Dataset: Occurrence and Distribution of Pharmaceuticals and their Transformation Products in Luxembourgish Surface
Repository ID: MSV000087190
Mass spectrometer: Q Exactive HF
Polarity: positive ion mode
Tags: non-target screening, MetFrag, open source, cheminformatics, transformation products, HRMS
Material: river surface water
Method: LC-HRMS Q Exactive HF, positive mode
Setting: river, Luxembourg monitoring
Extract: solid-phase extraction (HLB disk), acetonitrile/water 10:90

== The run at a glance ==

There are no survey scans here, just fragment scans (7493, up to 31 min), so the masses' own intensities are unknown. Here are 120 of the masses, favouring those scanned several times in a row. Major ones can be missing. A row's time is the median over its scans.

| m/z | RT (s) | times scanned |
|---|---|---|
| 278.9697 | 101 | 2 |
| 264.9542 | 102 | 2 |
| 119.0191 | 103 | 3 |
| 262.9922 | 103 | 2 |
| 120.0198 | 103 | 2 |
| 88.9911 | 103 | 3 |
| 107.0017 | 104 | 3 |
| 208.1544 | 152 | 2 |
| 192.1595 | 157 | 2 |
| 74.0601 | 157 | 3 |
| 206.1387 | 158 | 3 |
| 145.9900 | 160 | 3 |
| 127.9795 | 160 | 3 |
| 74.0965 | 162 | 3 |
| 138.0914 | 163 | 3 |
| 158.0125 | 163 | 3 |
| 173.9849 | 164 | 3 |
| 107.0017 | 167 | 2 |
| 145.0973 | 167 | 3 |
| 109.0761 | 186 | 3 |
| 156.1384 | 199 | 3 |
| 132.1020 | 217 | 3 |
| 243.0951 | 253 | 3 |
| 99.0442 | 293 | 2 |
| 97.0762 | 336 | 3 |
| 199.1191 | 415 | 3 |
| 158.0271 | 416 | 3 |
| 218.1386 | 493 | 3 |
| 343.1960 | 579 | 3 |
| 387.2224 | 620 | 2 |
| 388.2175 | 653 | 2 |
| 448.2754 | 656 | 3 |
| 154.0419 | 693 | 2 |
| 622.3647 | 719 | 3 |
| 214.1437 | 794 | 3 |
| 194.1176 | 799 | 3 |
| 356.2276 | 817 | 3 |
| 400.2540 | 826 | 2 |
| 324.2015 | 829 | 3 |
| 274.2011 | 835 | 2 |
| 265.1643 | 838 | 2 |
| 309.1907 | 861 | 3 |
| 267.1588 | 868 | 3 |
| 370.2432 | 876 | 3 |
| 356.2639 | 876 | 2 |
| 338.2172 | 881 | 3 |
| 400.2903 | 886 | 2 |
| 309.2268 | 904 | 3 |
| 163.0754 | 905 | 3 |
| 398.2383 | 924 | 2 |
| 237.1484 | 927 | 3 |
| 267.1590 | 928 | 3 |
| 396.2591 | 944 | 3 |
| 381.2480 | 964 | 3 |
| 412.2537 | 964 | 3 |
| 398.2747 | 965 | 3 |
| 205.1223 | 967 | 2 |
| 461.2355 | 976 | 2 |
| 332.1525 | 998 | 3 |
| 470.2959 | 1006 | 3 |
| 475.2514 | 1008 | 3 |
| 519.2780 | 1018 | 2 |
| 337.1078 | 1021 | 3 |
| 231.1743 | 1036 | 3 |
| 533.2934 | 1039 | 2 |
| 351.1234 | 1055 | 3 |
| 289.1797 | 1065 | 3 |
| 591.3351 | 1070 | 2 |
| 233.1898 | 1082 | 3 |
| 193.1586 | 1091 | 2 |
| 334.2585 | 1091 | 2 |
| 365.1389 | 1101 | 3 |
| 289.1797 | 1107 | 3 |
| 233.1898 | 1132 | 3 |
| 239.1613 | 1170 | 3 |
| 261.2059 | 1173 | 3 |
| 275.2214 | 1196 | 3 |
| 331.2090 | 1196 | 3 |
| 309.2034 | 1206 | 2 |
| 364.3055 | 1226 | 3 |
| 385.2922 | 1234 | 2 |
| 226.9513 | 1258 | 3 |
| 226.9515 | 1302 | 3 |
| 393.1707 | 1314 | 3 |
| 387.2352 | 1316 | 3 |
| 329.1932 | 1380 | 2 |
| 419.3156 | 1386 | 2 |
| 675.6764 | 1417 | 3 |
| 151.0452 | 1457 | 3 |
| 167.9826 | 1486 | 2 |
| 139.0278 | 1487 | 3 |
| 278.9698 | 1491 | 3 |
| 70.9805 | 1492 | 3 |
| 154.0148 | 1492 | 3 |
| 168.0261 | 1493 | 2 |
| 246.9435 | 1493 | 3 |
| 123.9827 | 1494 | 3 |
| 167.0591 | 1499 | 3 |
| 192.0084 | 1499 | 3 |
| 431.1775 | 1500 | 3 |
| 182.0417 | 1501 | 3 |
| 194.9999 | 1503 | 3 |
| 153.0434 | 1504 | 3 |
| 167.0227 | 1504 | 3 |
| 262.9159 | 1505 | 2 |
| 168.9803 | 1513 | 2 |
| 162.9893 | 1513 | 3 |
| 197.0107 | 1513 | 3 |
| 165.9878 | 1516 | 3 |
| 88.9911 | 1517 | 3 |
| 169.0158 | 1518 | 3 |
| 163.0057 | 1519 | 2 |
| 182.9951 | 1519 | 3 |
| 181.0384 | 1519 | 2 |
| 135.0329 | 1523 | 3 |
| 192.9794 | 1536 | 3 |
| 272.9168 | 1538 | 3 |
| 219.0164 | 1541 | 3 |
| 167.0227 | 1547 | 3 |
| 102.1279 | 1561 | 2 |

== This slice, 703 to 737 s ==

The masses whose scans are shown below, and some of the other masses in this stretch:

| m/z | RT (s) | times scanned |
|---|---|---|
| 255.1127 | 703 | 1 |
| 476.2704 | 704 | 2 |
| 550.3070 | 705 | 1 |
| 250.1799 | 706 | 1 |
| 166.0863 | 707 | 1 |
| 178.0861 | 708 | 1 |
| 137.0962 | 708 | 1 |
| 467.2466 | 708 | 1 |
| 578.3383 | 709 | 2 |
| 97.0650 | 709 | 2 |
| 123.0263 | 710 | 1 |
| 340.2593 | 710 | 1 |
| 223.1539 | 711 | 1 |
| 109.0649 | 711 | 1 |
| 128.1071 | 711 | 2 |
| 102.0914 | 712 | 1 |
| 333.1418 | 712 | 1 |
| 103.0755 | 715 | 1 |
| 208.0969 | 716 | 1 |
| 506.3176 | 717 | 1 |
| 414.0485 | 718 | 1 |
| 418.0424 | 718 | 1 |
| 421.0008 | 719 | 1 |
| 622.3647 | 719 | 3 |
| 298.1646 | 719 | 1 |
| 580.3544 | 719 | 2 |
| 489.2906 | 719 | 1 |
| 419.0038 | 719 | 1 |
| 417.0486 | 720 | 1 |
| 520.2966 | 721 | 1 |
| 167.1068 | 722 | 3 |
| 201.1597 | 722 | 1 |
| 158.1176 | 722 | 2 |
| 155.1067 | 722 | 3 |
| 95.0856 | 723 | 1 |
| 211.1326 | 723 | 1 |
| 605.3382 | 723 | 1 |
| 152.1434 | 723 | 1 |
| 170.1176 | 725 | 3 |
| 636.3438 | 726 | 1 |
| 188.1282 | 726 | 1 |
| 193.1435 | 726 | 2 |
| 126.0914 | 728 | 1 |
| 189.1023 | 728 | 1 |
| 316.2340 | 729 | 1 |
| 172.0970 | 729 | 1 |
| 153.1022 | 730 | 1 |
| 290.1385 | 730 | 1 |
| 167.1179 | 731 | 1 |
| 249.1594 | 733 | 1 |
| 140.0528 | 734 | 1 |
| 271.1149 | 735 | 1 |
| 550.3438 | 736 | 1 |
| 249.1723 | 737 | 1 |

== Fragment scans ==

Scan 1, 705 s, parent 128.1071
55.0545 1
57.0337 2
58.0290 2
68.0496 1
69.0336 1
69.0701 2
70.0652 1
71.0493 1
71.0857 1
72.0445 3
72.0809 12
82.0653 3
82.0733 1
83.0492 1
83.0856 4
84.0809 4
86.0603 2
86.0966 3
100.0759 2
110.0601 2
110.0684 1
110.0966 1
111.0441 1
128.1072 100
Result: Composition C7H14NO+; not identified further. Estimated probability 0.99.
Peaks: 55.0545: C4H7+ (loss of C3H7NO); 57.0337: C3H5O+ (loss of C4H9N); 58.0290: C2H4NO+ (loss of C5H10); 68.0496: C4H6N+ (loss of C3H8O); 69.0336: C4H5O+ (loss of C3H9N); 69.0701: C5H9+ (loss of C2H5NO); 70.0652: C4H8N+ (loss of C3H6O); 71.0493: C4H7O+ (loss of C3H7N); 71.0857: C5H11+ (loss of C2H3NO); 72.0445: C3H6NO+ (loss of C4H8); 72.0809: C4H10N+ (loss of C3H4O); 82.0653: C5H8N+ (loss of C2H6O); 83.0492: C5H7O+ (loss of C2H7N); 83.0856: C6H11+ (loss of CH3NO); 84.0809: C5H10N+ (loss of C2H4O); 86.0603: C4H8NO+ (loss of C3H6); 86.0966: C5H12N+ (loss of C2H2O); 100.0759: C5H10NO+ (loss of C2H4); 110.0966: C7H12N+ (loss of H2O); 128.1072: C7H14NO+ precursor

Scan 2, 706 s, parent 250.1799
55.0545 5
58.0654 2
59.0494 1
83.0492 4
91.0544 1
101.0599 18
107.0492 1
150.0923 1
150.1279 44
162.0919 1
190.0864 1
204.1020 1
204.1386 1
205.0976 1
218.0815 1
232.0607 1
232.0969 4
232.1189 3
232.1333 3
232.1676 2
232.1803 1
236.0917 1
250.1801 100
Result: Composition C15H24NO2+; not identified further. Estimated probability 1.00.
Peaks: 55.0545: C4H7+; 83.0492: C5H7O+; 101.0599: C5H9O2+; 150.1279: C10H16N+; 250.1801: C15H24NO2+ precursor

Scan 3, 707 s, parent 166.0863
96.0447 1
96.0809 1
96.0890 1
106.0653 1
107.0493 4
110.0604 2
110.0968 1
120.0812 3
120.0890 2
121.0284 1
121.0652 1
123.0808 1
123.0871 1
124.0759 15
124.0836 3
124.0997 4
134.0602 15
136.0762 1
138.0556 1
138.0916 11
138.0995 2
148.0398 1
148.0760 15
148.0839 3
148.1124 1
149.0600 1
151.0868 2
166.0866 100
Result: C9H12NO2+; most likely C9H11NO2 as [M+H]+. No structure assigned. Estimated probability 0.72.
Peaks: 96.0447: C5H6NO+ (loss of C4H6O); 96.0809: C6H10N+ (loss of C3H2O2); 106.0653: C7H8N+ (loss of C2H4O2); 107.0493: C7H7O+ (loss of C2H5NO); 110.0604: C6H8NO+ (loss of C3H4O); 110.0968: C7H12N+ (loss of C2O2); 120.0812: C8H10N+ (loss of CH2O2); 121.0284: C7H5O2+ (loss of C2H7N); 121.0652: C8H9O+ (loss of CH3NO); 123.0808: C8H11O+ (loss of HNCO); 124.0759: C7H10NO+ (loss of C2H2O); 134.0602: C8H8NO+ (loss of CH4O); 136.0762: C8H10NO+ (loss of CH2O); 138.0556: C7H8NO2+ (loss of C2H4); 138.0916: C8H12NO+ (loss of CO); 148.0760: C9H10NO+ (loss of H2O); 149.0600: C9H9O2+ (loss of NH3); 166.0866: C9H12NO2+ precursor
Chance of each structure for C9H11NO2 [M+H]+: O=C1CCC2=C(CCCC2=O)N1: 15%; 5,6,7,8-tetrahydro-1H-quinoline-2,4-dione, O=C1CC(=O)C2=C(CCCC2)N1: 4%; Phenylalanine, NC(Cc1ccccc1)C(=O)O: 3%; not listed: 78%

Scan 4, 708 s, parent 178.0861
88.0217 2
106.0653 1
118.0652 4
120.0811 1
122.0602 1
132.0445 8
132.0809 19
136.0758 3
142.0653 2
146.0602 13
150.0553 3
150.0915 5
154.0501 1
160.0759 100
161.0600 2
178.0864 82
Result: C10H12NO2+; most likely C10H11NO2 as [M+H]+. No structure assigned. Estimated probability 0.89.
Peaks: 132.0445: C8H6NO+ (loss of C2H6O); 132.0809: C9H10N+ (loss of CH2O2); 146.0602: C9H8NO+ (loss of CH4O); 150.0915: C9H12NO+ (loss of CO); 160.0759: C10H10NO+ (loss of H2O); 178.0864: C10H12NO2+ precursor
Chance of each structure for C10H11NO2 [M+H]+: 3-(2-hydroxyethyl)-1,3-dihydroindol-2-one, O=C1Nc2ccccc2C1CCO: 9%; 3-hydroxy-1,3,4,5-tetrahydro-1-benzazepin-2-one, O=C1Nc2ccccc2CCC1O: 8%; 3a-Hydroxyfuroindoline, OC12CCOC1Nc1ccccc12: 4%; CC1c2ccccc2NC(=O)C1O (in silico): 3%; not listed: 76%

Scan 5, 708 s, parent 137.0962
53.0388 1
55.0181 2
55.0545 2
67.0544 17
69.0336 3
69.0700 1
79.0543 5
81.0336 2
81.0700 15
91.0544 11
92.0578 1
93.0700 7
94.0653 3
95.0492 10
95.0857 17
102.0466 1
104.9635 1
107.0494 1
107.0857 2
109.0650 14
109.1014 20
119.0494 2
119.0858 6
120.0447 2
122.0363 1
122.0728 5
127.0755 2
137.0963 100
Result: Composition C9H13O+; not identified further. Estimated probability 1.00.
Peaks: 53.0388: C4H5+ (loss of C5H8O); 55.0181: C3H3O+ (loss of C6H10); 55.0545: C4H7+ (loss of C5H6O); 67.0544: C5H7+ (loss of C4H6O); 69.0336: C4H5O+ (loss of C5H8); 69.0700: C5H9+ (loss of C4H4O); 79.0543: C6H7+ (loss of C3H6O); 81.0336: C5H5O+ (loss of C4H8); 81.0700: C6H9+ (loss of C3H4O); 91.0544: C7H7+ (loss of C2H6O); 93.0700: C7H9+ (loss of C2H4O); 95.0492: C6H7O+ (loss of C3H6); 95.0857: C7H11+ (loss of C2H2O); 107.0494: C7H7O+ (loss of C2H6); 107.0857: C8H11+ (loss of CH2O); 109.0650: C7H9O+ (loss of C2H4); 109.1014: C8H13+ (loss of CO); 119.0858: C9H11+ (loss of H2O); 122.0728: C8H10O+•; 137.0963: C9H13O+ precursor

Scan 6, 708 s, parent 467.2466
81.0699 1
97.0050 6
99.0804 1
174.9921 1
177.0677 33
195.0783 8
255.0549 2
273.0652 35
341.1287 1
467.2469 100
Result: C19H40NaO11+; most likely C19H40O11 as [M+Na]+. No structure assigned. Estimated probability 0.92. Likely class: Glycerolipids. This ion alone may not settle the call.

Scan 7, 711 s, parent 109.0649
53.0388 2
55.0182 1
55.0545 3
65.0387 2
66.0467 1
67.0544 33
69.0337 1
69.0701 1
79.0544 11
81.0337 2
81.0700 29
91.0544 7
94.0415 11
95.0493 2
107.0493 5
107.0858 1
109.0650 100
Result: Composition C7H9O+; not identified further. Estimated probability 1.00.
Peaks: 53.0388: C4H5+ (loss of C3H4O); 55.0545: C4H7+ (loss of C3H2O); 65.0387: C5H5+ (loss of C2H4O); 67.0544: C5H7+ (loss of C2H2O); 79.0544: C6H7+ (loss of CH2O); 81.0337: C5H5O+ (loss of C2H4); 81.0700: C6H9+ (loss of CO); 91.0544: C7H7+ (loss of H2O); 94.0415: C6H6O+•; 95.0493: C6H7O+ (loss of CH2); 109.0650: C7H9O+ precursor

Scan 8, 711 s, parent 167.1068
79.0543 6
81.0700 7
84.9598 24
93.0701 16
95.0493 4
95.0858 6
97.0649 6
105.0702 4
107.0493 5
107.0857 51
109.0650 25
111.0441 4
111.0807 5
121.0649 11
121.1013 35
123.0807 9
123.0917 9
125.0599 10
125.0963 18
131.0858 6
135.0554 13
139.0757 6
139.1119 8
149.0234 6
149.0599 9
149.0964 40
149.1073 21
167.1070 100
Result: Composition C10H15O2+; not identified further. Estimated probability 1.00.
Peaks: 79.0543: C6H7+ (loss of C4H8O2); 81.0700: C6H9+ (loss of C4H6O2); 93.0701: C7H9+ (loss of C3H6O2); 95.0493: C6H7O+ (loss of C4H8O); 95.0858: C7H11+ (loss of C3H4O2); 97.0649: C6H9O+ (loss of C4H6O); 105.0702: C8H9+ (loss of C2H6O2); 107.0493: C7H7O+ (loss of C3H8O); 107.0857: C8H11+ (loss of C2H4O2); 109.0650: C7H9O+ (loss of C3H6O); 111.0441: C6H7O2+ (loss of C4H8); 111.0807: C7H11O+ (loss of C3H4O); 121.0649: C8H9O+ (loss of C2H6O); 121.1013: C9H13+ (loss of CH2O2); 123.0807: C8H11O+ (loss of C2H4O); 125.0599: C7H9O2+ (loss of C3H6); 125.0963: C8H13O+ (loss of C2H2O); 131.0858: C10H11+ (loss of 2 H2O); 139.0757: C8H11O2+ (loss of C2H4); 139.1119: C9H15O+ (loss of CO); 149.0964: C10H13O+ (loss of H2O); 167.1070: C10H15O2+ precursor

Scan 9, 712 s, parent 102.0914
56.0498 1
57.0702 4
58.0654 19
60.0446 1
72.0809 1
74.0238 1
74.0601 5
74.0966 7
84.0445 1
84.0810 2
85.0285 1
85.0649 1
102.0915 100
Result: Composition C5H12NO+; not identified further. Estimated probability 1.00.
Peaks: 56.0498: C3H6N+ (loss of C2H6O); 57.0702: C4H9+ (loss of CH3NO); 58.0654: C3H8N+ (loss of C2H4O); 60.0446: C2H6NO+ (loss of C3H6); 72.0809: C4H10N+ (loss of CH2O); 74.0601: C3H8NO+ (loss of C2H4); 74.0966: C4H12N+ (loss of CO); 84.0810: C5H10N+ (loss of H2O); 85.0649: C5H9O+ (loss of NH3); 102.0915: C5H12NO+ precursor

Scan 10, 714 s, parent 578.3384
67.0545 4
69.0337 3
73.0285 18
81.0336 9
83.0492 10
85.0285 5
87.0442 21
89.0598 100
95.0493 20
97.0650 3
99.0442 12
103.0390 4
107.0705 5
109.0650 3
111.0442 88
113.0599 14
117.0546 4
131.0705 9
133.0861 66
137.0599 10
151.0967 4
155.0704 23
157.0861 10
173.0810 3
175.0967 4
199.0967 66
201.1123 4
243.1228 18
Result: C24H52NO14+; most likely C24H48O14 as [M+NH4]+. No structure assigned. Estimated probability 0.94.
Peaks: 73.0285: C3H5O2+; 81.0336: C5H5O+; 83.0492: C5H7O+; 85.0285: C4H5O2+; 87.0442: C4H7O2+; 89.0598: C4H9O2+; 95.0493: C6H7O+; 99.0442: C5H7O2+; 103.0390: C4H7O3+; 107.0705: C4H11O3+; 111.0442: C6H7O2+; 113.0599: C6H9O2+; 117.0546: C5H9O3+; 131.0705: C6H11O3+; 133.0861: C6H13O3+; 137.0599: C8H9O2+; 155.0704: C8H11O3+; 157.0861: C8H13O3+; 199.0967: C10H15O4+; 201.1123: C10H17O4+; 243.1228: C12H19O5+

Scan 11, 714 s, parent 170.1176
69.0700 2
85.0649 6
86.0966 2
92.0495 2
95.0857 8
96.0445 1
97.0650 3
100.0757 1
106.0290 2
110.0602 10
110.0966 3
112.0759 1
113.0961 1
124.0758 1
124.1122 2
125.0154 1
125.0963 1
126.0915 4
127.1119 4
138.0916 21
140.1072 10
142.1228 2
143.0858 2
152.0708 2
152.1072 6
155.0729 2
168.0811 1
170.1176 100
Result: Composition C9H16NO2+; not identified further. Estimated probability 1.00.
Peaks: 69.0700: C5H9+; 85.0649: C5H9O+ (loss of C4H7NO); 86.0966: C5H12N+ (loss of C4H4O2); 92.0495: C6H6N+; 95.0857: C7H11+ (loss of C2H5NO2); 96.0445: C5H6NO+ (loss of C4H10O); 97.0650: C6H9O+ (loss of C3H7NO); 100.0757: C5H10NO+ (loss of C4H6O); 110.0602: C6H8NO+ (loss of C3H8O); 110.0966: C7H12N+ (loss of C2H4O2); 112.0759: C6H10NO+ (loss of C3H6O); 113.0961: C7H13O+ (loss of C2H3NO); 124.0758: C7H10NO+ (loss of C2H6O); 124.1122: C8H14N+ (loss of CH2O2); 125.0963: C8H13O+ (loss of CH3NO); 126.0915: C7H12NO+ (loss of C2H4O); 127.1119: C8H15O+ (loss of HNCO); 138.0916: C8H12NO+ (loss of CH4O); 140.1072: C8H14NO+ (loss of CH2O); 142.1228: C8H16NO+ (loss of CO); 152.1072: C9H14NO+ (loss of H2O); 170.1176: C9H16NO2+ precursor

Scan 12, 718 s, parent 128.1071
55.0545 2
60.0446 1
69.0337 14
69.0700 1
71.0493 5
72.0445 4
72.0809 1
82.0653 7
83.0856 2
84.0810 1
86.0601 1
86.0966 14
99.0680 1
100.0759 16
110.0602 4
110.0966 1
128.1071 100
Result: Composition C7H14NO+; not identified further. Estimated probability 1.00.
Peaks: 55.0545: C4H7+ (loss of C3H7NO); 60.0446: C2H6NO+ (loss of C5H8); 69.0337: C4H5O+ (loss of C3H9N); 69.0700: C5H9+ (loss of C2H5NO); 71.0493: C4H7O+ (loss of C3H7N); 72.0445: C3H6NO+ (loss of C4H8); 82.0653: C5H8N+ (loss of C2H6O); 83.0856: C6H11+ (loss of CH3NO); 84.0810: C5H10N+ (loss of C2H4O); 86.0601: C4H8NO+ (loss of C3H6); 86.0966: C5H12N+ (loss of C2H2O); 100.0759: C5H10NO+ (loss of C2H4); 128.1071: C7H14NO+ precursor

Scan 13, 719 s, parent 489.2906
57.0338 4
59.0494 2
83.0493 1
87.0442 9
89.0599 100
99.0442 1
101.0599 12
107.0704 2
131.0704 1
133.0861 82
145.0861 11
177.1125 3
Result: Composition C21H45O12+; not identified further. Estimated probability 0.97.
Peaks: 87.0442: C4H7O2+; 89.0599: C4H9O2+; 101.0599: C5H9O2+; 133.0861: C6H13O3+; 145.0861: C7H13O3+

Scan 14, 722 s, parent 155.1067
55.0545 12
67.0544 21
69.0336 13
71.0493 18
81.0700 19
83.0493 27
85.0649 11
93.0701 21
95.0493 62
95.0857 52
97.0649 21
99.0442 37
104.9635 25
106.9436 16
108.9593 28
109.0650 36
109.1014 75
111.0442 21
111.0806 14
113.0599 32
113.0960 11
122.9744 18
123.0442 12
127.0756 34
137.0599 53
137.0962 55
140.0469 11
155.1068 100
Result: C9H15O2+; most likely C9H14O2 as [M+H]+. No structure assigned. Estimated probability 0.85.
Peaks: 55.0545: C4H7+; 67.0544: C5H7+ (loss of C4H8O2); 69.0336: C4H5O+ (loss of C5H10O); 71.0493: C4H7O+ (loss of C5H8O); 81.0700: C6H9+ (loss of C3H6O2); 83.0493: C5H7O+ (loss of C4H8O); 85.0649: C5H9O+ (loss of C4H6O); 93.0701: C7H9+ (loss of C2H6O2); 95.0493: C6H7O+ (loss of C3H8O); 95.0857: C7H11+ (loss of C2H4O2); 97.0649: C6H9O+ (loss of C3H6O); 99.0442: C5H7O2+ (loss of C4H8); 109.0650: C7H9O+ (loss of C2H6O); 109.1014: C8H13+ (loss of CH2O2); 111.0442: C6H7O2+ (loss of C3H8); 111.0806: C7H11O+ (loss of C2H4O); 113.0599: C6H9O2+ (loss of C3H6); 113.0960: C7H13O+ (loss of C2H2O); 127.0756: C7H11O2+ (loss of C2H4); 137.0962: C9H13O+ (loss of H2O); 155.1068: C9H15O2+ precursor
Chance of each structure for C9H14O2 [M+H]+: 5-pentyl-3H-furan-2-one, CCCCCC1=CCC(=O)O1: 14%; not listed: 86%

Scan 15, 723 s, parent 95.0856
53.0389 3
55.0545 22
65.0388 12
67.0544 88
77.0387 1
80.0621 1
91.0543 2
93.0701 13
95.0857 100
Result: Composition C7H11+; not identified further. Estimated probability 1.00.
Peaks: 55.0545: C4H7+ (loss of C3H4); 65.0388: C5H5+ (loss of C2H6); 67.0544: C5H7+ (loss of C2H4); 95.0857: C7H11+ precursor

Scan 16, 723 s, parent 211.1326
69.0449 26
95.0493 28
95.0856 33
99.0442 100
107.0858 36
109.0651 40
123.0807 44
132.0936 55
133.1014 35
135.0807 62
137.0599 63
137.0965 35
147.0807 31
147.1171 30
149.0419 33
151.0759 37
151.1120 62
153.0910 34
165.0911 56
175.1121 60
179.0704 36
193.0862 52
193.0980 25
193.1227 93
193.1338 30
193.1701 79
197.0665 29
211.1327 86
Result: C12H19O3+; most likely C12H18O3 as [M+H]+. No structure assigned. Estimated probability 0.86.
Peaks: 95.0493: C6H7O+; 95.0856: C7H11+; 99.0442: C5H7O2+; 107.0858: C8H11+; 109.0651: C7H9O+; 123.0807: C8H11O+ (loss of C4H8O2); 132.0936: C10H12+•; 133.1014: C10H13+ (loss of C2H6O3); 135.0807: C9H11O+ (loss of C3H8O2); 137.0599: C8H9O2+ (loss of C4H10O); 137.0965: C9H13O+ (loss of C3H6O2); 147.0807: C10H11O+; 147.1171: C11H15+ (loss of CH2O2 + H2O); 151.0759: C9H11O2+ (loss of C3H8O); 151.1120: C10H15O+ (loss of C2H4O2); 153.0910: C9H13O2+ (loss of C3H6O); 165.0911: C10H13O2+ (loss of C2H6O); 175.1121: C12H15O+ (loss of 2 H2O); 193.1227: C12H17O2+ (loss of H2O); 211.1327: C12H19O3+ precursor
Chance of each structure for C12H18O3 [M+H]+: Jasmonic acid, CCC=CCC1C(=O)CCC1CC(=O)O: 15%; CCC1OC2=C(CC(C)C(O)C2C)C1=O: 4%; not listed: 81%

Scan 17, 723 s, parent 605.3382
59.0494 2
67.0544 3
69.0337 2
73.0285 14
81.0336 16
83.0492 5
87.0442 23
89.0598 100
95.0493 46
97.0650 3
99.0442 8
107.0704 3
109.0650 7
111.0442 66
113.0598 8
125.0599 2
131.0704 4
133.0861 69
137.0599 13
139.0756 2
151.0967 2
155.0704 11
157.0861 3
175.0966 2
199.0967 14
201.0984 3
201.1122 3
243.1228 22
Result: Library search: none. Ranked ion formulas (unconfirmed): C26H53O15+, score 0.88. If right, neutral C26H52O15, [M+H]+. Under C26H53O15+: fragments: 243.1228 C12H19O5+, 199.0967 C10H15O4+, 155.0704 C8H11O3+, 137.0599 C8H9O2+, 133.0861 C6H13O3+, 131.0704 C6H11O3+, 113.0598 C6H9O2+, 111.0442 C6H7O2+, 109.0650 C7H9O+, 99.0442 C5H7O2+, 95.0493 C6H7O+, 89.0598 C4H9O2+, 87.0442 C4H7O2+, 83.0492 C5H7O+, 81.0336 C5H5O+, 73.0285 C3H5O2+.

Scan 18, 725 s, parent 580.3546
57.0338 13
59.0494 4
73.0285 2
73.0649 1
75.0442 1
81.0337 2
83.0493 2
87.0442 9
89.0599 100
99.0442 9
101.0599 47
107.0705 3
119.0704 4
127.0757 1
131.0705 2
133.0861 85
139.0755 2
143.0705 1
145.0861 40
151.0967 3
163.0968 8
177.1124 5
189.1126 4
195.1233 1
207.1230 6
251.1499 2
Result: C24H54NO14+; most likely C24H50O14 as [M+NH4]+. No structure assigned. Estimated probability 0.99.
Peaks: 57.0338: C3H5O+; 59.0494: C3H7O+; 87.0442: C4H7O2+; 89.0599: C4H9O2+; 99.0442: C5H7O2+; 101.0599: C5H9O2+; 133.0861: C6H13O3+; 145.0861: C7H13O3+; 163.0968: C7H15O4+; 177.1124: C8H17O4+; 189.1126: C9H17O4+; 207.1230: C9H19O5+
Chance of each structure for C24H50O14 [M+NH4]+: OCCOCCOCCOCCOCC(O)COCCOCC(O)COCCOCCOCCOCCO (in silico): 12%; not listed: 88%

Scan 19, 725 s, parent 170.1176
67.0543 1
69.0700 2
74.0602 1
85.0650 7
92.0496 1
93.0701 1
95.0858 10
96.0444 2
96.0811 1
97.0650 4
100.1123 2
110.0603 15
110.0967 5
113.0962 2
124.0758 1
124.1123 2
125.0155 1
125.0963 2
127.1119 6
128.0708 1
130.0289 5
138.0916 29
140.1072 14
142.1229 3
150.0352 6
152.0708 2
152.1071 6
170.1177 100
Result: Composition C9H16NO2+; not identified further. Estimated probability 1.00.
Peaks: 67.0543: C5H7+; 69.0700: C5H9+; 85.0650: C5H9O+ (loss of C4H7NO); 92.0496: C6H6N+; 93.0701: C7H9+ (loss of C2H7NO2); 95.0858: C7H11+ (loss of C2H5NO2); 96.0444: C5H6NO+ (loss of C4H10O); 97.0650: C6H9O+ (loss of C3H7NO); 100.1123: C6H14N+ (loss of C3H2O2); 110.0603: C6H8NO+ (loss of C3H8O); 110.0967: C7H12N+ (loss of C2H4O2); 113.0962: C7H13O+ (loss of C2H3NO); 124.0758: C7H10NO+ (loss of C2H6O); 124.1123: C8H14N+ (loss of CH2O2); 125.0963: C8H13O+ (loss of CH3NO); 127.1119: C8H15O+ (loss of HNCO); 138.0916: C8H12NO+ (loss of CH4O); 140.1072: C8H14NO+ (loss of CH2O); 142.1229: C8H16NO+ (loss of CO); 152.1071: C9H14NO+ (loss of H2O); 170.1177: C9H16NO2+ precursor

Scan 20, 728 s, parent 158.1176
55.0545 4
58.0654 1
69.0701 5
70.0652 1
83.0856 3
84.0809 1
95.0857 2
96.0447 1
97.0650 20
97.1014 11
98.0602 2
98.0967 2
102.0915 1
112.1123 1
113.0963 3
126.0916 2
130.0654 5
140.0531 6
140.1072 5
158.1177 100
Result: C8H16NO2+; most likely C8H15NO2 as [M+H]+. No structure assigned. Estimated probability 0.71.
Peaks: 55.0545: C4H7+; 58.0654: C3H8N+; 69.0701: C5H9+ (loss of C3H7NO2); 83.0856: C6H11+ (loss of C2H5NO2); 95.0857: C7H11+ (loss of CH5NO2); 96.0447: C5H6NO+; 97.0650: C6H9O+ (loss of C2H7NO); 97.1014: C7H13+ (loss of CH3NO2); 98.0602: C5H8NO+ (loss of C3H8O); 98.0967: C6H12N+ (loss of C2H4O2); 102.0915: C5H12NO+ (loss of C3H4O); 112.1123: C7H14N+ (loss of CH2O2); 113.0963: C7H13O+ (loss of CH3NO); 126.0916: C7H12NO+ (loss of CH4O); 140.1072: C8H14NO+ (loss of H2O); 158.1177: C8H16NO2+ precursor

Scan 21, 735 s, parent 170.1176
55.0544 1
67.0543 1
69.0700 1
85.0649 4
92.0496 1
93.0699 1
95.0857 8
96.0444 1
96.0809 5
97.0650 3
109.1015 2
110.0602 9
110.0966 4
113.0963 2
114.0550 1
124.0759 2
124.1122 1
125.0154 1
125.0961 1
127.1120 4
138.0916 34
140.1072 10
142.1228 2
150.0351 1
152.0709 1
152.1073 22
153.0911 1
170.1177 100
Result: Composition C9H16NO2+; not identified further. Estimated probability 1.00.
Peaks: 69.0700: C5H9+; 85.0649: C5H9O+ (loss of C4H7NO); 95.0857: C7H11+ (loss of C2H5NO2); 96.0809: C6H10N+ (loss of C3H6O2); 97.0650: C6H9O+ (loss of C3H7NO); 109.1015: C8H13+ (loss of CH3NO2); 110.0602: C6H8NO+ (loss of C3H8O); 110.0966: C7H12N+ (loss of C2H4O2); 113.0963: C7H13O+ (loss of C2H3NO); 124.0759: C7H10NO+ (loss of C2H6O); 124.1122: C8H14N+ (loss of CH2O2); 125.0961: C8H13O+ (loss of CH3NO); 127.1120: C8H15O+ (loss of HNCO); 138.0916: C8H12NO+ (loss of CH4O); 140.1072: C8H14NO+ (loss of CH2O); 142.1228: C8H16NO+ (loss of CO); 152.1073: C9H14NO+ (loss of H2O); 153.0911: C9H13O2+ (loss of NH3); 170.1177: C9H16NO2+ precursor

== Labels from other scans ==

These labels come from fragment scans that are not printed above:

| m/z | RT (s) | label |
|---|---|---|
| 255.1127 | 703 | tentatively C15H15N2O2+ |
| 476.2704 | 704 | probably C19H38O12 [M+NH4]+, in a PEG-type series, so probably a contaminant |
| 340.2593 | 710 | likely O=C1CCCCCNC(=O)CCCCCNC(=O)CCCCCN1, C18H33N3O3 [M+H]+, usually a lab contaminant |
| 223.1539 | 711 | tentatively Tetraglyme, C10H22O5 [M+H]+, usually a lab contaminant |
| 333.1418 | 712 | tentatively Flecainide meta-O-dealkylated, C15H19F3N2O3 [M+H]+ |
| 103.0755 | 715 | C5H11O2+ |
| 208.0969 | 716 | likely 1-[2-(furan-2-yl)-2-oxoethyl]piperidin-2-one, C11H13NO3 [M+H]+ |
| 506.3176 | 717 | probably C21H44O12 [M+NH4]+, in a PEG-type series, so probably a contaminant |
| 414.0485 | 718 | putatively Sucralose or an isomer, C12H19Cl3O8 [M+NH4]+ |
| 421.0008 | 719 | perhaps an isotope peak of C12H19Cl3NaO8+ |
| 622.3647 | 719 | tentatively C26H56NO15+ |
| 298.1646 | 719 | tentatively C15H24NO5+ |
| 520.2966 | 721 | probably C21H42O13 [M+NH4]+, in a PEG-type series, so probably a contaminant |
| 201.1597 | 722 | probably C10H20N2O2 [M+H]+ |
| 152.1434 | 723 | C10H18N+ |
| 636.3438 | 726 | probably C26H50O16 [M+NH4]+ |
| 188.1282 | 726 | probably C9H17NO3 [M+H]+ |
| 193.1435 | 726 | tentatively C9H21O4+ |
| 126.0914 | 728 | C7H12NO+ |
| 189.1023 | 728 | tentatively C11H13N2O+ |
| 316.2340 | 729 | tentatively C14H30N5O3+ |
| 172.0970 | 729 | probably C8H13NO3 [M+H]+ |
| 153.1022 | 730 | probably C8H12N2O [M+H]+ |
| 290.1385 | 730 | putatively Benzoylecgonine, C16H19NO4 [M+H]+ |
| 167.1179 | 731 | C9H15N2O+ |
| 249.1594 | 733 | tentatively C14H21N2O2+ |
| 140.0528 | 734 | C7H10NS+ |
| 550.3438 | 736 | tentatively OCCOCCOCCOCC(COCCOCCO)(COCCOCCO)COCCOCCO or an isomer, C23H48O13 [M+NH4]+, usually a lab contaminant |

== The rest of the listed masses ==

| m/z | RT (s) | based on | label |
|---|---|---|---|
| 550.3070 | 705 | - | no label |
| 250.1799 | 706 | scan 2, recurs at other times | C15H24NO2+ (perhaps background, or a peak's tail) |
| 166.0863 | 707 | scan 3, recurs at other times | probably C9H11NO2 [M+H]+ (perhaps background, or a peak's tail) |
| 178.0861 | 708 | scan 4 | probably C10H11NO2 [M+H]+ |
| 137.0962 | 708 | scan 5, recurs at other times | C9H13O+ (perhaps background, or a peak's tail) |
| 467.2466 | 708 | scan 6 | probably C19H40O11 [M+Na]+ |
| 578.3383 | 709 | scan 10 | probably C24H48O14 [M+NH4]+ |
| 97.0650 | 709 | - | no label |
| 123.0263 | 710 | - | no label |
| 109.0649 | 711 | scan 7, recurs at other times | C7H9O+ (perhaps background, or a peak's tail) |
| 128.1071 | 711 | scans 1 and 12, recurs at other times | C7H14NO+ (perhaps background, or a peak's tail) |
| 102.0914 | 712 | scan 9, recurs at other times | C5H12NO+ (perhaps background, or a peak's tail) |
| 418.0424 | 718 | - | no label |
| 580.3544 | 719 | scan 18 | probably C24H50O14 [M+NH4]+ |
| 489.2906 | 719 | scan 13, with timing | probably [M+H]+ of the molecule that gives 506.3176 (C21H44O12), in a PEG-type series, so probably a contaminant |
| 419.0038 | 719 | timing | probably [M+Na]+ of the molecule that gives 414.0485 (putatively Sucralose or an isomer) |
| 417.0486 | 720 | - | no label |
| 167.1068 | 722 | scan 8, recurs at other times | C10H15O2+ (perhaps background, or a peak's tail) |
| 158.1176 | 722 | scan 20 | probably C8H15NO2 [M+H]+ |
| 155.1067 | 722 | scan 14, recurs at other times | probably C9H14O2 [M+H]+ (perhaps background, or a peak's tail) |
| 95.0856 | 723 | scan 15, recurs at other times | C7H11+ (perhaps background, or a peak's tail) |
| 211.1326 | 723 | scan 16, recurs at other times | probably C12H18O3 [M+H]+ (perhaps background, or a peak's tail) |
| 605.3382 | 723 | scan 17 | no label |
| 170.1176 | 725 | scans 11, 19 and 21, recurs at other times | C9H16NO2+ (perhaps background, or a peak's tail) |
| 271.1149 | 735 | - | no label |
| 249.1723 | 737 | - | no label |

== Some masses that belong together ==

- At 717 s, 2 masses probably come from one molecule, C21H44O12, in a PEG-type series, so probably a contaminant: 506.3176 [M+NH4]+ and 489.2906 [M+H]+.
- At 718 s, 2 masses probably come from one molecule, putatively Sucralose or an isomer (C12H19Cl3O8): 414.0485 [M+NH4]+ and 419.0038 [M+Na]+.